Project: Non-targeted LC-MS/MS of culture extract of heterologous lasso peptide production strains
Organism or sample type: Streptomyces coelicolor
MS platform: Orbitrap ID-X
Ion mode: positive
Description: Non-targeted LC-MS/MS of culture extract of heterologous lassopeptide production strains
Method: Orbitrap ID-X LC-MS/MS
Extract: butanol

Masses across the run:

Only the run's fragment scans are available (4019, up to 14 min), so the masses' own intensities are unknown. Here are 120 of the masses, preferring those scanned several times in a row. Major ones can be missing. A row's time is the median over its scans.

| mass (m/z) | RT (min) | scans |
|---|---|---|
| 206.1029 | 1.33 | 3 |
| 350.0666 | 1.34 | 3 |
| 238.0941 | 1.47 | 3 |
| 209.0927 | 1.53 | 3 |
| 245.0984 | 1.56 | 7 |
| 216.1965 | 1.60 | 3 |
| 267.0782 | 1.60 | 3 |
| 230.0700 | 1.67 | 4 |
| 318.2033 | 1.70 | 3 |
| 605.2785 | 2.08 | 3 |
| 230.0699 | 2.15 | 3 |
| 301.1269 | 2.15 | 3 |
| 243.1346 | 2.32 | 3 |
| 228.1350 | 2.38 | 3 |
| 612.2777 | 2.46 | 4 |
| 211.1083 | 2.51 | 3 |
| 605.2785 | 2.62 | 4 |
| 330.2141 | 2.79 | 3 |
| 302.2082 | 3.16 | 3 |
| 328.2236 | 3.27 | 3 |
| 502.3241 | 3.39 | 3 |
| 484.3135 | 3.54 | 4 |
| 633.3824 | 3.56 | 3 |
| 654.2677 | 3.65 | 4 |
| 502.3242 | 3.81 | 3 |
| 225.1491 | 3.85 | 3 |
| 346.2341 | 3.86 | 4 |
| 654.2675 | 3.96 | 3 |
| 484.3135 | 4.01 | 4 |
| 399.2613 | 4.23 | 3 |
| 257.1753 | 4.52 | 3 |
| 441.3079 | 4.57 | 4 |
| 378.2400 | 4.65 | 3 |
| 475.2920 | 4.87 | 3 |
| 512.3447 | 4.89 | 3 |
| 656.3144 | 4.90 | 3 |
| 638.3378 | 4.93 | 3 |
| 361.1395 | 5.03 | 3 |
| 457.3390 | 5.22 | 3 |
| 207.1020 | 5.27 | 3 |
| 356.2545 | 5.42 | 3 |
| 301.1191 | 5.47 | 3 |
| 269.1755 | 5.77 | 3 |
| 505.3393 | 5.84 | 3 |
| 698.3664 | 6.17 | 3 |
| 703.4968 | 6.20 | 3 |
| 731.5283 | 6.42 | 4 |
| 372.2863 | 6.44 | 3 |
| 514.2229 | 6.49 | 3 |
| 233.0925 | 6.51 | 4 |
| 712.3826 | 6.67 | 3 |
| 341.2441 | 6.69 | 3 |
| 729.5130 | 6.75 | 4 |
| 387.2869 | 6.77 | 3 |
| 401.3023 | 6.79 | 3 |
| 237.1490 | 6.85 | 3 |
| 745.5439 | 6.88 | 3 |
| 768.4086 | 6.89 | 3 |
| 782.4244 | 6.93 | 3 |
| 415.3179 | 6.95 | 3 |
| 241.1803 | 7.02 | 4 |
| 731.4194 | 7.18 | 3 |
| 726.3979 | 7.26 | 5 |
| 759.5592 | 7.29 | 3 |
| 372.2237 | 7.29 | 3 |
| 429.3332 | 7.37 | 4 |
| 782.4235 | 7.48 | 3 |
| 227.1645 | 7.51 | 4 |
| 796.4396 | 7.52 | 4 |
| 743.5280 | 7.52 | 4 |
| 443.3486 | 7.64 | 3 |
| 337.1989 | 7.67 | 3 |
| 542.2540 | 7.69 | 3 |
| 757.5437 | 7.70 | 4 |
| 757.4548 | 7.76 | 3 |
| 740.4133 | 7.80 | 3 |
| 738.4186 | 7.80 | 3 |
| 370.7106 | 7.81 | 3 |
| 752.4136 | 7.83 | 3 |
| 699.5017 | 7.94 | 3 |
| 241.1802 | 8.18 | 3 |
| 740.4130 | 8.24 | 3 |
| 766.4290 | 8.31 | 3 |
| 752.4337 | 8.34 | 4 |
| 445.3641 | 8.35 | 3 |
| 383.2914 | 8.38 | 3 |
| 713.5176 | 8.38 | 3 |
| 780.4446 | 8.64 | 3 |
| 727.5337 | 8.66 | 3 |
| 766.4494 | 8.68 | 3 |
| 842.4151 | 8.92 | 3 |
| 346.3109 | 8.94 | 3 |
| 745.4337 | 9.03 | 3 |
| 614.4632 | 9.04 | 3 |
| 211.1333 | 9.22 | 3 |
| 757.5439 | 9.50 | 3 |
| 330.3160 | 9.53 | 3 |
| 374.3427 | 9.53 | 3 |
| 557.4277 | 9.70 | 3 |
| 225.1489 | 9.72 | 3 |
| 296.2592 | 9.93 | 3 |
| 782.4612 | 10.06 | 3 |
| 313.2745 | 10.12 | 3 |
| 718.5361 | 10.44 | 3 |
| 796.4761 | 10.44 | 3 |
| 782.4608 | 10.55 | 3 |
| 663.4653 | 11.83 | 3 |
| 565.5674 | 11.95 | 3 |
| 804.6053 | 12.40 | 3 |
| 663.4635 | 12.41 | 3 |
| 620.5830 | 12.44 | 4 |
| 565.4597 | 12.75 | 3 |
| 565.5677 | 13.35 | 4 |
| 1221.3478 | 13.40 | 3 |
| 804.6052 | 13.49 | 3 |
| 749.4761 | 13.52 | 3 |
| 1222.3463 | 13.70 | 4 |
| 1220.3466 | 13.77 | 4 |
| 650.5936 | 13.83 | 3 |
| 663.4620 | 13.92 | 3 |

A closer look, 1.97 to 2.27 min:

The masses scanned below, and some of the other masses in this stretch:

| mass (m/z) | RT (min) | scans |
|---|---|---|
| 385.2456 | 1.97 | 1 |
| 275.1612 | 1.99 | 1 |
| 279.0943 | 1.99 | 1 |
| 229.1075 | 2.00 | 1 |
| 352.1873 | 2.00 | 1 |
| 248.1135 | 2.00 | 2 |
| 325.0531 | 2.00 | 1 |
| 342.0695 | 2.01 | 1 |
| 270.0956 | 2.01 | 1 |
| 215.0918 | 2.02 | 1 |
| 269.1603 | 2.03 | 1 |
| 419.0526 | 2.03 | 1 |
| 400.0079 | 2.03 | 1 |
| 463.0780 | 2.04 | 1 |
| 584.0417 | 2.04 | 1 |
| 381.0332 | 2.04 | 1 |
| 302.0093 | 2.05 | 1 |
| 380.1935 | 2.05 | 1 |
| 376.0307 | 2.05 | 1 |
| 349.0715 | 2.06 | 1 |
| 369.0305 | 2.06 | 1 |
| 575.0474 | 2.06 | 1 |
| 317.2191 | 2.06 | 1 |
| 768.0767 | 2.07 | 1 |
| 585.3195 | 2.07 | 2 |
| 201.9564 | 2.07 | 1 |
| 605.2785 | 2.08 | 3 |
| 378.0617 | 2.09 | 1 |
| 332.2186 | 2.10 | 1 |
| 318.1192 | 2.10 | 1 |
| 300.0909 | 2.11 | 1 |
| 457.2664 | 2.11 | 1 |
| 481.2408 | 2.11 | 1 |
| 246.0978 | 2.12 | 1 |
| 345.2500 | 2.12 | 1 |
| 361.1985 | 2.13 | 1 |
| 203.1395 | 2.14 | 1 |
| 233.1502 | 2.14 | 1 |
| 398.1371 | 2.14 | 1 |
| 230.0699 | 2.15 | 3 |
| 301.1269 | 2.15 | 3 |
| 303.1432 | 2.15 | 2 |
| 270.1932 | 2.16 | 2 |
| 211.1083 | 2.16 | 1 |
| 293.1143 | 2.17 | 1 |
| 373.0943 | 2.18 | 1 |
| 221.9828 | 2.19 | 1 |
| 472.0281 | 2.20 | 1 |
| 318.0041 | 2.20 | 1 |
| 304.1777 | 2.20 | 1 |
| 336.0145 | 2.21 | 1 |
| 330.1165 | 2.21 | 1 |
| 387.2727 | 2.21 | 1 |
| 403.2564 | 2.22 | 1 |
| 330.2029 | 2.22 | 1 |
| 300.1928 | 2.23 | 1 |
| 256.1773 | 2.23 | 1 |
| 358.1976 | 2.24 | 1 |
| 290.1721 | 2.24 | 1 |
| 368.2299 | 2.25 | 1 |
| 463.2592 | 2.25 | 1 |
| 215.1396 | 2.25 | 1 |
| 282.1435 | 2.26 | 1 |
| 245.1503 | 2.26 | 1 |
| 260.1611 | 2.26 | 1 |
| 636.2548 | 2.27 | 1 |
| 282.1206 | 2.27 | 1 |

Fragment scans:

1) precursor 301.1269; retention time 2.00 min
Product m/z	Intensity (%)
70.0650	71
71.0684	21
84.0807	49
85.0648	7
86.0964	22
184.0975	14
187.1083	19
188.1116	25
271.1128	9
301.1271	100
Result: Fragments with one fitting formula: 86.0964 C5H12N+, 85.0648 C5H9O+, 84.0807 C5H10N+, 70.0650 C4H8N+.

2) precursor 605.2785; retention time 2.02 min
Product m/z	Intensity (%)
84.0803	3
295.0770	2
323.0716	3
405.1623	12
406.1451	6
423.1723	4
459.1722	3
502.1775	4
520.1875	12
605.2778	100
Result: Tentative composition C24H41N6O12+. A better scan would help confirm this. (p = 0.70).
Peaks: m/z 84.0803 C5H10N+; m/z 295.0770 C9H15N2O9+; m/z 405.1623 C15H25N4O9+; m/z 406.1451 C15H24N3O10+; m/z 423.1723 C15H27N4O10+; m/z 459.1722 C18H27N4O10+; m/z 502.1775 C19H28N5O11+; m/z 520.1875 C19H30N5O12+ (loss of C5H11N); m/z 605.2778 precursor
Possible structures for C24H40N6O12 [M+H]+ (probability): CC(O)C(=O)NC(C)C(=O)NC(CCC(=O)NC(CCCC(N)C(=O)O)C(=O)NC(C)C(=O)NC(C)C(=O)O)C(=O)O (25%); something else (75%)

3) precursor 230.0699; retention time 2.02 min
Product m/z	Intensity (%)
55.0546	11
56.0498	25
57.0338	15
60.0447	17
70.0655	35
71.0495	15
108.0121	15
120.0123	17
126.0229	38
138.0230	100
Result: Likely TES, O=S(=O)(O)CCNC(CO)(CO)CO or a close isomer (C6H15NO6S, [M+H]+). (p = 0.85). Class: Organic sulfonic acids and derivatives.
Peaks: m/z 55.0546 C4H7+; m/z 56.0498 C3H6N+; m/z 57.0338 C3H5O+; m/z 60.0447 C2H6NO+; m/z 70.0655 C4H8N+; m/z 71.0495 C4H7O+; m/z 108.0121 C2H6NO2S+; m/z 120.0123 C3H6NO2S+; m/z 126.0229 C2H8NO3S+; m/z 138.0230 C3H8NO3S+ (loss of C3H8O3)
Possible structures for C6H15NO6S [M+H]+ (probability): TES, O=S(=O)(O)CCNC(CO)(CO)CO (50%); something else (50%)

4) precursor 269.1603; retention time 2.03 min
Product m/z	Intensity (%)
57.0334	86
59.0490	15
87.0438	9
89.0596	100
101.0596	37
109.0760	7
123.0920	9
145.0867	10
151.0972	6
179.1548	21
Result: Ion C11H25O7+, likely [M+H]+ of C11H24O7; structure open. (p = 0.94).
Peaks: m/z 57.0334 C3H5O+; m/z 59.0490 C3H7O+; m/z 87.0438 C4H7O2+; m/z 89.0596 C4H9O2+; m/z 101.0596 C5H9O2+; m/z 145.0867 C7H13O3+; m/z 151.0972 C6H15O4+
Possible structures for C11H24O7 [M+H]+ (probability): 1,3-bis[2-(2-hydroxyethoxy)ethoxy]propan-2-ol, OCCOCCOCC(O)COCCOCCO (21%); 2-[2-[2,3-bis(2-hydroxyethoxy)propoxy]ethoxy]ethanol, OCCOCCOCC(COCCO)OCCO (9%); 2-[2-[1,3-bis(2-hydroxyethoxy)propan-2-yloxy]ethoxy]ethanol, OCCOCCOC(COCCO)COCCO (7%); OCCOCCOCC(CO)OCCOCCO (in silico) (3%); something else (60%)

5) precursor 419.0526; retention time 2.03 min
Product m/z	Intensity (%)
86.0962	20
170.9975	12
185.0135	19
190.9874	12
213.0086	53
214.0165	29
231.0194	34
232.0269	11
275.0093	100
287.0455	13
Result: Formula candidates: C13H17N4O8P2+, score 0.26. Fragments with one fitting formula: 86.0962 C5H12N+.

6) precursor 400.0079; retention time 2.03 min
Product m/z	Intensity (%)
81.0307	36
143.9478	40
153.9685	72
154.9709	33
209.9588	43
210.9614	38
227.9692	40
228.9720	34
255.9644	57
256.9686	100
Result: Reads as inorganic or metal-containing ion. (p = 0.65)

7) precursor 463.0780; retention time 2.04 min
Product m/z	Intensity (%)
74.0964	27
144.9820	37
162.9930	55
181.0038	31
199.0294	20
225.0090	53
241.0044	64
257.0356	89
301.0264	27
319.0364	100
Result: Fragments with one fitting formula: 74.0964 C4H12N+.

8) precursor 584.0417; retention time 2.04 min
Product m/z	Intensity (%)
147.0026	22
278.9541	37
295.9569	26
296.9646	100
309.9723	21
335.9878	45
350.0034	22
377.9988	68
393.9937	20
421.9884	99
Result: Reads as inorganic or metal-containing ion. (p = 0.65)

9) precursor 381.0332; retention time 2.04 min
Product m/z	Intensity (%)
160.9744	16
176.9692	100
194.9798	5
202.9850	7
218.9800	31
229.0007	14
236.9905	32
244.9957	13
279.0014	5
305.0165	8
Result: Formula candidates: C11H14N2O11P+, score 0.56. If right, neutral C11H13N2O11P, [M+H]+. Assuming C11H14N2O11P+: fragment formulas: 305.0165 C9H10N2O8P+, 279.0014 C7H8N2O8P+, 244.9957 C7H6N2O6P+, 236.9905 C5H6N2O7P+, 229.0007 C7H6N2O5P+, 218.9800 C5H4N2O6P+, 202.9850 C5H4N2O5P+, 194.9798 C3H4N2O6P+, 176.9692 C3H2N2O5P+, 160.9744 C3H2N2O4P+. Precursor loses C6H10O5 to 218.9800.

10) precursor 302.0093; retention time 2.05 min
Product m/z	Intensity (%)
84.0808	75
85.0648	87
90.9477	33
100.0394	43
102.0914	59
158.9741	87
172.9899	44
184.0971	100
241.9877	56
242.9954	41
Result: Precursor loses C2H4O2 to 241.9877. Fragments with one fitting formula: 100.0394 C4H6NO2+, 85.0648 C5H9O+, 84.0808 C5H10N+.

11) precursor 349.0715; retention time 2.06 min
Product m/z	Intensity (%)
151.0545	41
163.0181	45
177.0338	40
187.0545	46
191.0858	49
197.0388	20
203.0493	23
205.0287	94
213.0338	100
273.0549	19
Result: Tentative composition C20H13O6+. (p = 0.73).
Peaks: m/z 151.0545 C12H7+
Possible structures for C20H12O6 [M+H]+ (probability): Justicidin e, O=C1OCc2c1cc1cc3c(cc1c2-c1ccc2c(c1)OCO2)OCO3 (24%); Taiwanin C, O=C1OCc2cc3cc4c(cc3c(-c3ccc5c(c3)OCO5)c21)OCO4 (7%); Helioxanthin, O=C1OCc2c1cc1ccc3c(c1c2-c1ccc2c(c1)OCO2)OCO3 (3%); something else (66%)

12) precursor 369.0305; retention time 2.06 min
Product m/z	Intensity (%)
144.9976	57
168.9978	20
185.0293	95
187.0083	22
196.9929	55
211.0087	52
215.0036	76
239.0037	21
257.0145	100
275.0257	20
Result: The ion is best explained as C11H13O14+.
Peaks: m/z 185.0293 C4H9O8+; m/z 211.0087 C5H7O9+; m/z 239.0037 C6H7O10+; m/z 257.0145 C6H9O11+

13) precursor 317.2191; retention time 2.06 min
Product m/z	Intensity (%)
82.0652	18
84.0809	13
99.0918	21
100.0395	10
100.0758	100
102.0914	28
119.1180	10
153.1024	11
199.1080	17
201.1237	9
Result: Ion C14H29N4O4+, likely [M+H]+ of C14H28N4O4; structure open. (p = 0.87).
Peaks: m/z 82.0652 C5H8N+; m/z 84.0809 C5H10N+; m/z 99.0918 C5H11N2+; m/z 100.0395 C4H6NO2+; m/z 100.0758 C5H10NO+; m/z 102.0914 C5H12NO+; m/z 119.1180 C5H15N2O+; m/z 153.1024 C8H13N2O+; m/z 199.1080 C9H15N2O3+; m/z 201.1237 C9H17N2O3+
Possible structures for C14H28N4O4 [M+H]+ (probability): NCCCCCN(O)C(=O)CCC(=O)NCCCCC=NO (in silico) (22%); something else (78%)

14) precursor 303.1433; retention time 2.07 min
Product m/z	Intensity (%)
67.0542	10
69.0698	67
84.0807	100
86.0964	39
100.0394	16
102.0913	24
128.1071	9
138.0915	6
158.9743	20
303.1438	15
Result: Fragments with one fitting formula: 138.0915 C8H12NO+, 128.1071 C7H14NO+, 102.0913 C5H12NO+, 100.0394 C4H6NO2+, 86.0964 C5H12N+, 84.0807 C5H10N+, 69.0698 C5H9+, 67.0542 C5H7+.

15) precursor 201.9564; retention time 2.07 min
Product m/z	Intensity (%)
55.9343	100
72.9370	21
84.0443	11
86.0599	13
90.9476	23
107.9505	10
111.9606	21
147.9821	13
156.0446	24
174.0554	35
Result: No annotation.

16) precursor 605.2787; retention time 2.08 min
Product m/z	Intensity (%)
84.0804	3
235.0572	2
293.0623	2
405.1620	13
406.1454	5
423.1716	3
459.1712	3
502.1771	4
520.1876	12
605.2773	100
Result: [M+H]+ of C24H40N6O12; a weak lead is CC(O)C(=O)NC(C)C(=O)NC(CCC(=O)NC(CCCC(N)C(=O)O)C(=O)NC(C)C(=O)NC(C)C(=O)O)C(=O)O or something close to it. (p = 0.51). Class: Carboxylic acids and derivatives. A better scan would help confirm this.
Peaks: m/z 84.0804 C5H10N+; m/z 405.1620 C15H25N4O9+; m/z 406.1454 C15H24N3O10+; m/z 423.1716 C15H27N4O10+; m/z 459.1712 C18H27N4O10+; m/z 502.1771 C19H28N5O11+; m/z 520.1876 C19H30N5O12+ (loss of C5H11N); m/z 605.2773 precursor
Possible structures for C24H40N6O12 [M+H]+ (probability): CC(O)C(=O)NC(C)C(=O)NC(CCC(=O)NC(CCCC(N)C(=O)O)C(=O)NC(C)C(=O)NC(C)C(=O)O)C(=O)O (36%); something else (64%)

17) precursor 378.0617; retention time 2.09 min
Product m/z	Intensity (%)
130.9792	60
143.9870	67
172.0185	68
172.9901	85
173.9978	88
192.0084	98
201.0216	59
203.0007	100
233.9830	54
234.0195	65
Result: Formula candidates: C12H16N3O9S+, score 0.12.

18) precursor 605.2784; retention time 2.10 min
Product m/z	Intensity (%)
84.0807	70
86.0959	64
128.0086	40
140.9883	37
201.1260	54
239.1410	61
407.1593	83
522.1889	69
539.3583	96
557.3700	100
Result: The ion is C24H41N6O12+. (p = 0.97). Class: Carboxylic acids and derivatives. A better scan would help confirm this.
Peaks: m/z 84.0807 C5H10N+; m/z 86.0959 C5H12N+; m/z 128.0086 C3H2N3O3+; m/z 201.1260 C12H15N3+•; m/z 239.1410 C15H17N3+•; m/z 407.1593 C20H25NO8+•

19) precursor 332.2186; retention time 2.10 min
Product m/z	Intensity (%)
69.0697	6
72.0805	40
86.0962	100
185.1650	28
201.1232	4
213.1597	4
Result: Ion C15H30N3O5+, likely [M+H]+ of C15H29N3O5; structure open. (p = 0.96). Class: Polypeptides.
Peaks: m/z 69.0697 C5H9+; m/z 72.0805 C4H10N+; m/z 86.0962 C5H12N+; m/z 185.1650 C10H21N2O+
Possible structures for C15H29N3O5 [M+H]+ (probability): Ile-Ile-Ser, CCC(C)C(N)C(=O)NC(C(=O)NC(CO)C(=O)O)C(C)CC (9%); Ile-Leu-Ser, CCC(C)C(N)C(=O)NC(CC(C)C)C(=O)NC(CO)C(=O)O (8%); Leu-Ile-Ser, CCC(C)C(NC(=O)C(N)CC(C)C)C(=O)NC(CO)C(=O)O (7%); Leu-Leu-Ser, CC(C)CC(N)C(=O)NC(CC(C)C)C(=O)NC(CO)C(=O)O (5%); something else (71%)

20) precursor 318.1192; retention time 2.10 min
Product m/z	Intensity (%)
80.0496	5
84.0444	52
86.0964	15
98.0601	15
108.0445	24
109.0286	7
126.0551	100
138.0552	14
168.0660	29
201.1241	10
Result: The ion is C13H20NO8+. (p = 1.00).
Peaks: m/z 80.0496 C5H6N+; m/z 84.0444 C4H6NO+; m/z 86.0964 C5H12N+; m/z 98.0601 C5H8NO+; m/z 108.0445 C6H6NO+; m/z 109.0286 C6H5O2+; m/z 126.0551 C6H8NO2+; m/z 138.0552 C7H8NO2+; m/z 168.0660 C8H10NO3+

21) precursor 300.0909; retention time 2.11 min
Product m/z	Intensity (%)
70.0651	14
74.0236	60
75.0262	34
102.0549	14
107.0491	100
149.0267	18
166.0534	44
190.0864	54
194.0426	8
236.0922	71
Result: Ion C13H18NO5S+, likely [M+H]+ of C13H17NO5S; structure open. (p = 0.84).
Peaks: m/z 70.0651 C4H8N+; m/z 74.0236 C2H4NO2+; m/z 75.0262 C3H7S+; m/z 102.0549 C4H8NO2+; m/z 107.0491 C7H7O+; m/z 149.0267 C5H9O3S+; m/z 166.0534 C5H12NO3S+; m/z 190.0864 C11H12NO2+; m/z 236.0922 C12H14NO4+ (loss of CH4OS)
Possible structures for C13H17NO5S [M+H]+ (probability): CS(=O)CCC(NC(=O)Cc1ccc(O)cc1)C(=O)O (in silico) (21%); something else (79%)

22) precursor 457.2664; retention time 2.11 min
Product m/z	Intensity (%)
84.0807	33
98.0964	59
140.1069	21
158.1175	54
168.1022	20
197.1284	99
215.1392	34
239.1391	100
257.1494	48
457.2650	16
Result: [M+H]+ of C21H36N4O7; a weak lead is O=C1CCC(=O)NCCCCCCN(O)C(=O)CCC(=O)NCCCCCN(O)C(=O)C1 or something close to it. (p = 0.51).
Peaks: m/z 84.0807 C5H10N+; m/z 98.0964 C6H12N+; m/z 140.1069 C8H14NO+; m/z 158.1175 C8H16NO2+; m/z 168.1022 C9H14NO2+; m/z 197.1284 C10H17N2O2+; m/z 215.1392 C10H19N2O3+; m/z 239.1391 C12H19N2O3+; m/z 257.1494 C12H21N2O4+; m/z 457.2650 precursor
Possible structures for C21H36N4O7 [M+H]+ (probability): O=C1CCC(=O)NCCCCCCN(O)C(=O)CCC(=O)NCCCCCN(O)C(=O)C1 (22%); O=C1CCC(=O)NCCCCCN(O)C(=O)CCC(=O)NCCCCCN(O)C(=O)CC1 (in silico) (8%); O=C1CCOC(=O)CCC(=O)NCCCCCN(O)C(=O)CCC(=O)NCCCCCN1 (in silico) (3%); something else (67%)

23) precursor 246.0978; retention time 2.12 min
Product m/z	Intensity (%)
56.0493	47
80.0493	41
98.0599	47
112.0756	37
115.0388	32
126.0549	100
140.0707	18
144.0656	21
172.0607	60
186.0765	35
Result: Ion C10H16NO6+, likely [M+H]+ of C10H15NO6; structure open. (p = 0.90). Class: Carboxylic acids and derivatives.
Peaks: m/z 56.0493 C3H6N+; m/z 80.0493 C5H6N+; m/z 98.0599 C5H8NO+; m/z 112.0756 C6H10NO+; m/z 115.0388 C5H7O3+; m/z 126.0549 C6H8NO2+; m/z 140.0707 C7H10NO2+; m/z 144.0656 C6H10NO3+; m/z 172.0607 C7H10NO4+ (loss of C3H6O2); m/z 186.0765 C8H12NO4+ (loss of C2H4O2)

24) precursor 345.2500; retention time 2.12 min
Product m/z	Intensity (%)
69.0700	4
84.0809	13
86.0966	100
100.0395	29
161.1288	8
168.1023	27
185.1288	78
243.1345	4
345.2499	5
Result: Ion C16H33N4O4+, likely [M+H]+ of C16H32N4O4; structure open. (p = 0.99). Class: Carboxylic acids and derivatives.
Peaks: m/z 69.0700 C5H9+; m/z 84.0809 C5H10N+; m/z 86.0966 C5H12N+; m/z 100.0395 C4H6NO2+; m/z 161.1288 C7H17N2O2+; m/z 168.1023 C9H14NO2+; m/z 185.1288 C9H17N2O2+; m/z 345.2499 precursor
Possible structures for C16H32N4O4 [M+H]+ (probability): CC(=O)N(O)CCCCCNC(=O)CCC(=O)NCCCCCN (in silico) (10%); CC(=O)NCCCCCN(O)C(=O)CCC(=O)NCCCCCN (in silico) (4%); something else (86%)

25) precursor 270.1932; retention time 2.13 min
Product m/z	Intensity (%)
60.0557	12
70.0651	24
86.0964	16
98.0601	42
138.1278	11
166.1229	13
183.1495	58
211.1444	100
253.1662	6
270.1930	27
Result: Ion C12H24N5O2+, likely [M+H]+ of C12H23N5O2; structure open. (p = 0.99). Class: Carboxylic acids and derivatives.
Peaks: m/z 70.0651 C4H8N+; m/z 86.0964 C5H12N+; m/z 98.0601 C5H8NO+; m/z 138.1278 C9H16N+; m/z 166.1229 C10H16NO+; m/z 183.1495 C10H19N2O+ (loss of C2H5N3O); m/z 211.1444 C11H19N2O2+ (loss of CH5N3); m/z 253.1662 C12H21N4O2+ (loss of NH3); m/z 270.1930 precursor
Possible structures for C12H23N5O2 [M+H]+ (probability): cyclo(L-Leu-Arg), CC(C)CC1NC(=O)C(CCCNC(=N)N)NC1=O (44%); CCC(C)C1NC(=O)C(CCCNC(=N)N)NC1=O (in silico) (7%); something else (49%)

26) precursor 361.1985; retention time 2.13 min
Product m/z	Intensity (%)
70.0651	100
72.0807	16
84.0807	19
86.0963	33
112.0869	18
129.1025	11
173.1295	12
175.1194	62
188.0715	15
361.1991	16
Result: Ion C17H25N6O3+, likely [M+H]+ of C17H24N6O3; structure open. (p = 0.95). Class: Carboxylic acids and derivatives.
Peaks: m/z 70.0651 C4H8N+; m/z 72.0807 C4H10N+; m/z 84.0807 C5H10N+; m/z 86.0963 C5H12N+; m/z 112.0869 C5H10N3+; m/z 129.1025 C6H13N2O+; m/z 173.1295 C8H17N2O2+; m/z 175.1194 C6H15N4O2+; m/z 188.0715 C11H10NO2+; m/z 361.1991 precursor
Possible structures for C17H24N6O3 [M+H]+ (probability): N=C(N)NCCCC(N)C(=O)NC(Cc1c[nH]c2ccccc12)C(=O)O (19%); something else (81%)

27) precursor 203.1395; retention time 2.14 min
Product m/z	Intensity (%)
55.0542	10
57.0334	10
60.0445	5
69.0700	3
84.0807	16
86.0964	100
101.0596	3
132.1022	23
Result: The ion is C9H19N2O3+. (p = 1.00). Class: Carboxylic acids and derivatives.
Peaks: m/z 55.0542 C4H7+; m/z 57.0334 C3H5O+; m/z 60.0445 C2H6NO+; m/z 84.0807 C5H10N+; m/z 86.0964 C5H12N+; m/z 132.1022 C6H14NO2+ (loss of C3H5NO)

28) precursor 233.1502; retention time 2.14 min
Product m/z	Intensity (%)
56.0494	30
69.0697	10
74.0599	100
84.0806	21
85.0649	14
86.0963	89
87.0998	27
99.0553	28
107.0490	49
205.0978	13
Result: Ion C10H21N2O4+, likely [M+H]+ of C10H20N2O4; structure open. (p = 0.99). Class: Carboxylic acids and derivatives.
Peaks: m/z 56.0494 C3H6N+; m/z 69.0697 C5H9+; m/z 74.0599 C3H8NO+; m/z 84.0806 C5H10N+; m/z 85.0649 C5H9O+; m/z 86.0963 C5H12N+; m/z 99.0553 C4H7N2O+; m/z 107.0490 C7H7O+
Possible structures for C10H20N2O4 [M+H]+ (probability): Threonylleucine, CC(C)CC(NC(=O)C(N)C(C)O)C(=O)O (10%); Thr-Ile, CCC(C)C(NC(=O)C(N)C(C)O)C(=O)O (6%); something else (84%)

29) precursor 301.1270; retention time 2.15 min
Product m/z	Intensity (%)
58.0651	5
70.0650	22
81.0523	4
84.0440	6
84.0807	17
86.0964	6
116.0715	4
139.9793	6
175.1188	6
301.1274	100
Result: Fragments with one fitting formula: 86.0964 C5H12N+, 84.0807 C5H10N+, 84.0440 C4H6NO+, 70.0650 C4H8N+, 58.0651 C3H8N+.

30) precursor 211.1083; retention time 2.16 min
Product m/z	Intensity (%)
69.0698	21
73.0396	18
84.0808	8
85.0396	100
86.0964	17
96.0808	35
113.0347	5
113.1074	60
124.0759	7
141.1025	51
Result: The ion is C10H15N2O3+. (p = 0.94). Class: Carboxylic acids and derivatives.
Peaks: m/z 69.0698 C5H9+; m/z 73.0396 C2H5N2O+; m/z 84.0808 C5H10N+; m/z 85.0396 C3H5N2O+; m/z 86.0964 C5H12N+; m/z 96.0808 C6H10N+; m/z 113.0347 C4H5N2O2+ (loss of C6H10O); m/z 113.1074 C6H13N2+ (loss of C4H2O3); m/z 124.0759 C7H10NO+ (loss of C3H5NO2); m/z 141.1025 C7H13N2O+ (loss of C3H2O2)

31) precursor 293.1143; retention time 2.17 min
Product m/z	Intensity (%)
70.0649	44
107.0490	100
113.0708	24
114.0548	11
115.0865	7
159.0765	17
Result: Tentative composition C14H17N2O5+. (p = 0.74).
Peaks: m/z 70.0649 C4H8N+; m/z 107.0490 C7H7O+; m/z 113.0708 C5H9N2O+; m/z 114.0548 C5H8NO2+; m/z 115.0865 C5H11N2O+; m/z 159.0765 C6H11N2O3+

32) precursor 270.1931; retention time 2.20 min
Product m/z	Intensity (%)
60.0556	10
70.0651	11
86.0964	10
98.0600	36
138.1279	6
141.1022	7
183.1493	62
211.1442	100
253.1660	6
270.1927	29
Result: Ion C12H24N5O2+, likely [M+H]+ of C12H23N5O2; structure open. (p = 1.00). Class: Carboxylic acids and derivatives.
Peaks: m/z 70.0651 C4H8N+; m/z 86.0964 C5H12N+; m/z 98.0600 C5H8NO+; m/z 138.1279 C9H16N+; m/z 141.1022 C7H13N2O+; m/z 183.1493 C10H19N2O+ (loss of C2H5N3O); m/z 211.1442 C11H19N2O2+ (loss of CH5N3); m/z 253.1660 C12H21N4O2+ (loss of NH3); m/z 270.1927 precursor
Possible structures for C12H23N5O2 [M+H]+ (probability): cyclo(L-Leu-Arg), CC(C)CC1NC(=O)C(CCCNC(=N)N)NC1=O (44%); CCC(C)C1NC(=O)C(CCCNC(=N)N)NC1=O (in silico) (7%); something else (49%)

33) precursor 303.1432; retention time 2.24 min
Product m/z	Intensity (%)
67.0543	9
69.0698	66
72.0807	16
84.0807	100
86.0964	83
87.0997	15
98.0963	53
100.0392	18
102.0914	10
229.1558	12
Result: Fragments with one fitting formula: 102.0914 C5H12NO+, 100.0392 C4H6NO2+, 98.0963 C6H12N+, 86.0964 C5H12N+, 84.0807 C5H10N+, 72.0807 C4H10N+, 69.0698 C5H9+, 67.0543 C5H7+.

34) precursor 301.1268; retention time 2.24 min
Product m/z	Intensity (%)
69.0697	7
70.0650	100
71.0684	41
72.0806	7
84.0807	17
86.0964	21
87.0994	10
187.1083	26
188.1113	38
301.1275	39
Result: Fragments with one fitting formula: 86.0964 C5H12N+, 84.0807 C5H10N+, 72.0806 C4H10N+, 70.0650 C4H8N+, 69.0697 C5H9+.

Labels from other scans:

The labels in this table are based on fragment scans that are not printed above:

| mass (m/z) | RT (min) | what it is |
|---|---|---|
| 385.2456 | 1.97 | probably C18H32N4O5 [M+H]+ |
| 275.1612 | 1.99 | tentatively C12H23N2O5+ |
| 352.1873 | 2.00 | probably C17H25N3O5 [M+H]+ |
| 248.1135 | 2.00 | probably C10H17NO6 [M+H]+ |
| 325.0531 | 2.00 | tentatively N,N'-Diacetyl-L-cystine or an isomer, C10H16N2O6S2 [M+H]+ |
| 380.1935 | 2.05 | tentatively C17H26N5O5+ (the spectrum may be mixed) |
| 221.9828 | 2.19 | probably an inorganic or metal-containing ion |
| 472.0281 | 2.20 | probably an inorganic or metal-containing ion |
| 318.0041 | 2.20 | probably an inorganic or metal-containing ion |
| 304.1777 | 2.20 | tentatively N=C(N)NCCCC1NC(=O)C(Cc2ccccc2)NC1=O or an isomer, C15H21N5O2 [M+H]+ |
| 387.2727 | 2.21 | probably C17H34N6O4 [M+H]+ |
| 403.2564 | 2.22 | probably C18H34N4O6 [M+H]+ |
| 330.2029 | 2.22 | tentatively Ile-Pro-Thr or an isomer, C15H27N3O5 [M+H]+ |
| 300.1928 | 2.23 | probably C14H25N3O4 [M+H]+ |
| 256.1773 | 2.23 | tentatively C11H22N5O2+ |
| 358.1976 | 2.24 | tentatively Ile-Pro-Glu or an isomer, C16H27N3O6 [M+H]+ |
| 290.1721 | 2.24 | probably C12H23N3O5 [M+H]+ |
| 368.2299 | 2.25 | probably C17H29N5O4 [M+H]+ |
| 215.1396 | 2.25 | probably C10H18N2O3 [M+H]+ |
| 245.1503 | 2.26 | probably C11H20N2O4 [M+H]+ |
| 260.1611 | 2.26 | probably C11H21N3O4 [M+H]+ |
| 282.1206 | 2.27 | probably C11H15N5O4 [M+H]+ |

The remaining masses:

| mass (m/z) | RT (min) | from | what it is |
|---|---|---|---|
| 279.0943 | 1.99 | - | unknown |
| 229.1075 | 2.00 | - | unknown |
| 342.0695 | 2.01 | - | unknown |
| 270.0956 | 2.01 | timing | probably [M+Na]+ of the molecule that gives 248.1135 (C10H17NO6) |
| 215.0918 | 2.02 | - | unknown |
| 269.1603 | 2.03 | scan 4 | probably C11H24O7 [M+H]+ |
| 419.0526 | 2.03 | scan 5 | unknown |
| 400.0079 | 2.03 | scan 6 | probably an inorganic or metal-containing ion |
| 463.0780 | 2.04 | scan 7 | unknown |
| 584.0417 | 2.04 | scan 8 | probably an inorganic or metal-containing ion |
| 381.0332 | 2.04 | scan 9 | unknown |
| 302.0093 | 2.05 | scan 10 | unknown |
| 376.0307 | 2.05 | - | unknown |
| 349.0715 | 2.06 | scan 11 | tentatively C20H13O6+ |
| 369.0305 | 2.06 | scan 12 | C11H13O14+ |
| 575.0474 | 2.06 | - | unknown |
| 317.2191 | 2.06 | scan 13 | probably C14H28N4O4 [M+H]+ |
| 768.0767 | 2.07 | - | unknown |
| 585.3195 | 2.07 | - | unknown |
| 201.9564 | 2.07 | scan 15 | unknown |
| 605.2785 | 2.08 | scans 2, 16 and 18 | tentatively CC(O)C(=O)NC(C)C(=O)NC(CCC(=O)NC(CCCC(N)C(=O)O)C(=O)NC(C)C(=O)NC(C)C(=O)O)C(=O)O or an isomer, C24H40N6O12 [M+H]+ |
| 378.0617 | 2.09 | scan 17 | unknown |
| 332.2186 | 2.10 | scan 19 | probably C15H29N3O5 [M+H]+ |
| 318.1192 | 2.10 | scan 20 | C13H20NO8+ |
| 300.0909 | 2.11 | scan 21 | probably C13H17NO5S [M+H]+ |
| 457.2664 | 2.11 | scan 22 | tentatively O=C1CCC(=O)NCCCCCCN(O)C(=O)CCC(=O)NCCCCCN(O)C(=O)C1 or an isomer, C21H36N4O7 [M+H]+ |
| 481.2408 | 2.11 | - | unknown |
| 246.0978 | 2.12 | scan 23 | probably C10H15NO6 [M+H]+ |
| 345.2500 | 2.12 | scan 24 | probably C16H32N4O4 [M+H]+ |
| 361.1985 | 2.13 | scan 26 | probably C17H24N6O3 [M+H]+ |
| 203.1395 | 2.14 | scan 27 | C9H19N2O3+ |
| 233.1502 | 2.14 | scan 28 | probably C10H20N2O4 [M+H]+ |
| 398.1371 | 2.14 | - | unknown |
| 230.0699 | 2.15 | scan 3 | likely TES or an isomer, C6H15NO6S [M+H]+, usually a lab contaminant |
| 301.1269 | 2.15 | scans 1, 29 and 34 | unknown |
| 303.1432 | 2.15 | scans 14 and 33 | unknown |
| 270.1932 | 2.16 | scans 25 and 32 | probably C12H23N5O2 [M+H]+ |
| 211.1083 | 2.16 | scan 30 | C10H15N2O3+ |
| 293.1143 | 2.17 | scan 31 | tentatively C14H17N2O5+ |
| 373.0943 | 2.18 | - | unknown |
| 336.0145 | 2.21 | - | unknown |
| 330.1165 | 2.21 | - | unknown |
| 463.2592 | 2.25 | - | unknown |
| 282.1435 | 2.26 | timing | probably [M+Na]+ of the molecule that gives 260.1611 (C11H21N3O4) |
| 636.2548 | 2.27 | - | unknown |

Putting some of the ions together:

- At 2.00 min, 2 masses probably come from one molecule, C10H17NO6: 248.1135 [M+H]+ and 270.0956 [M+Na]+.
- At 2.26 min, 2 masses probably come from one molecule, C11H21N3O4: 260.1611 [M+H]+ and 282.1435 [M+Na]+.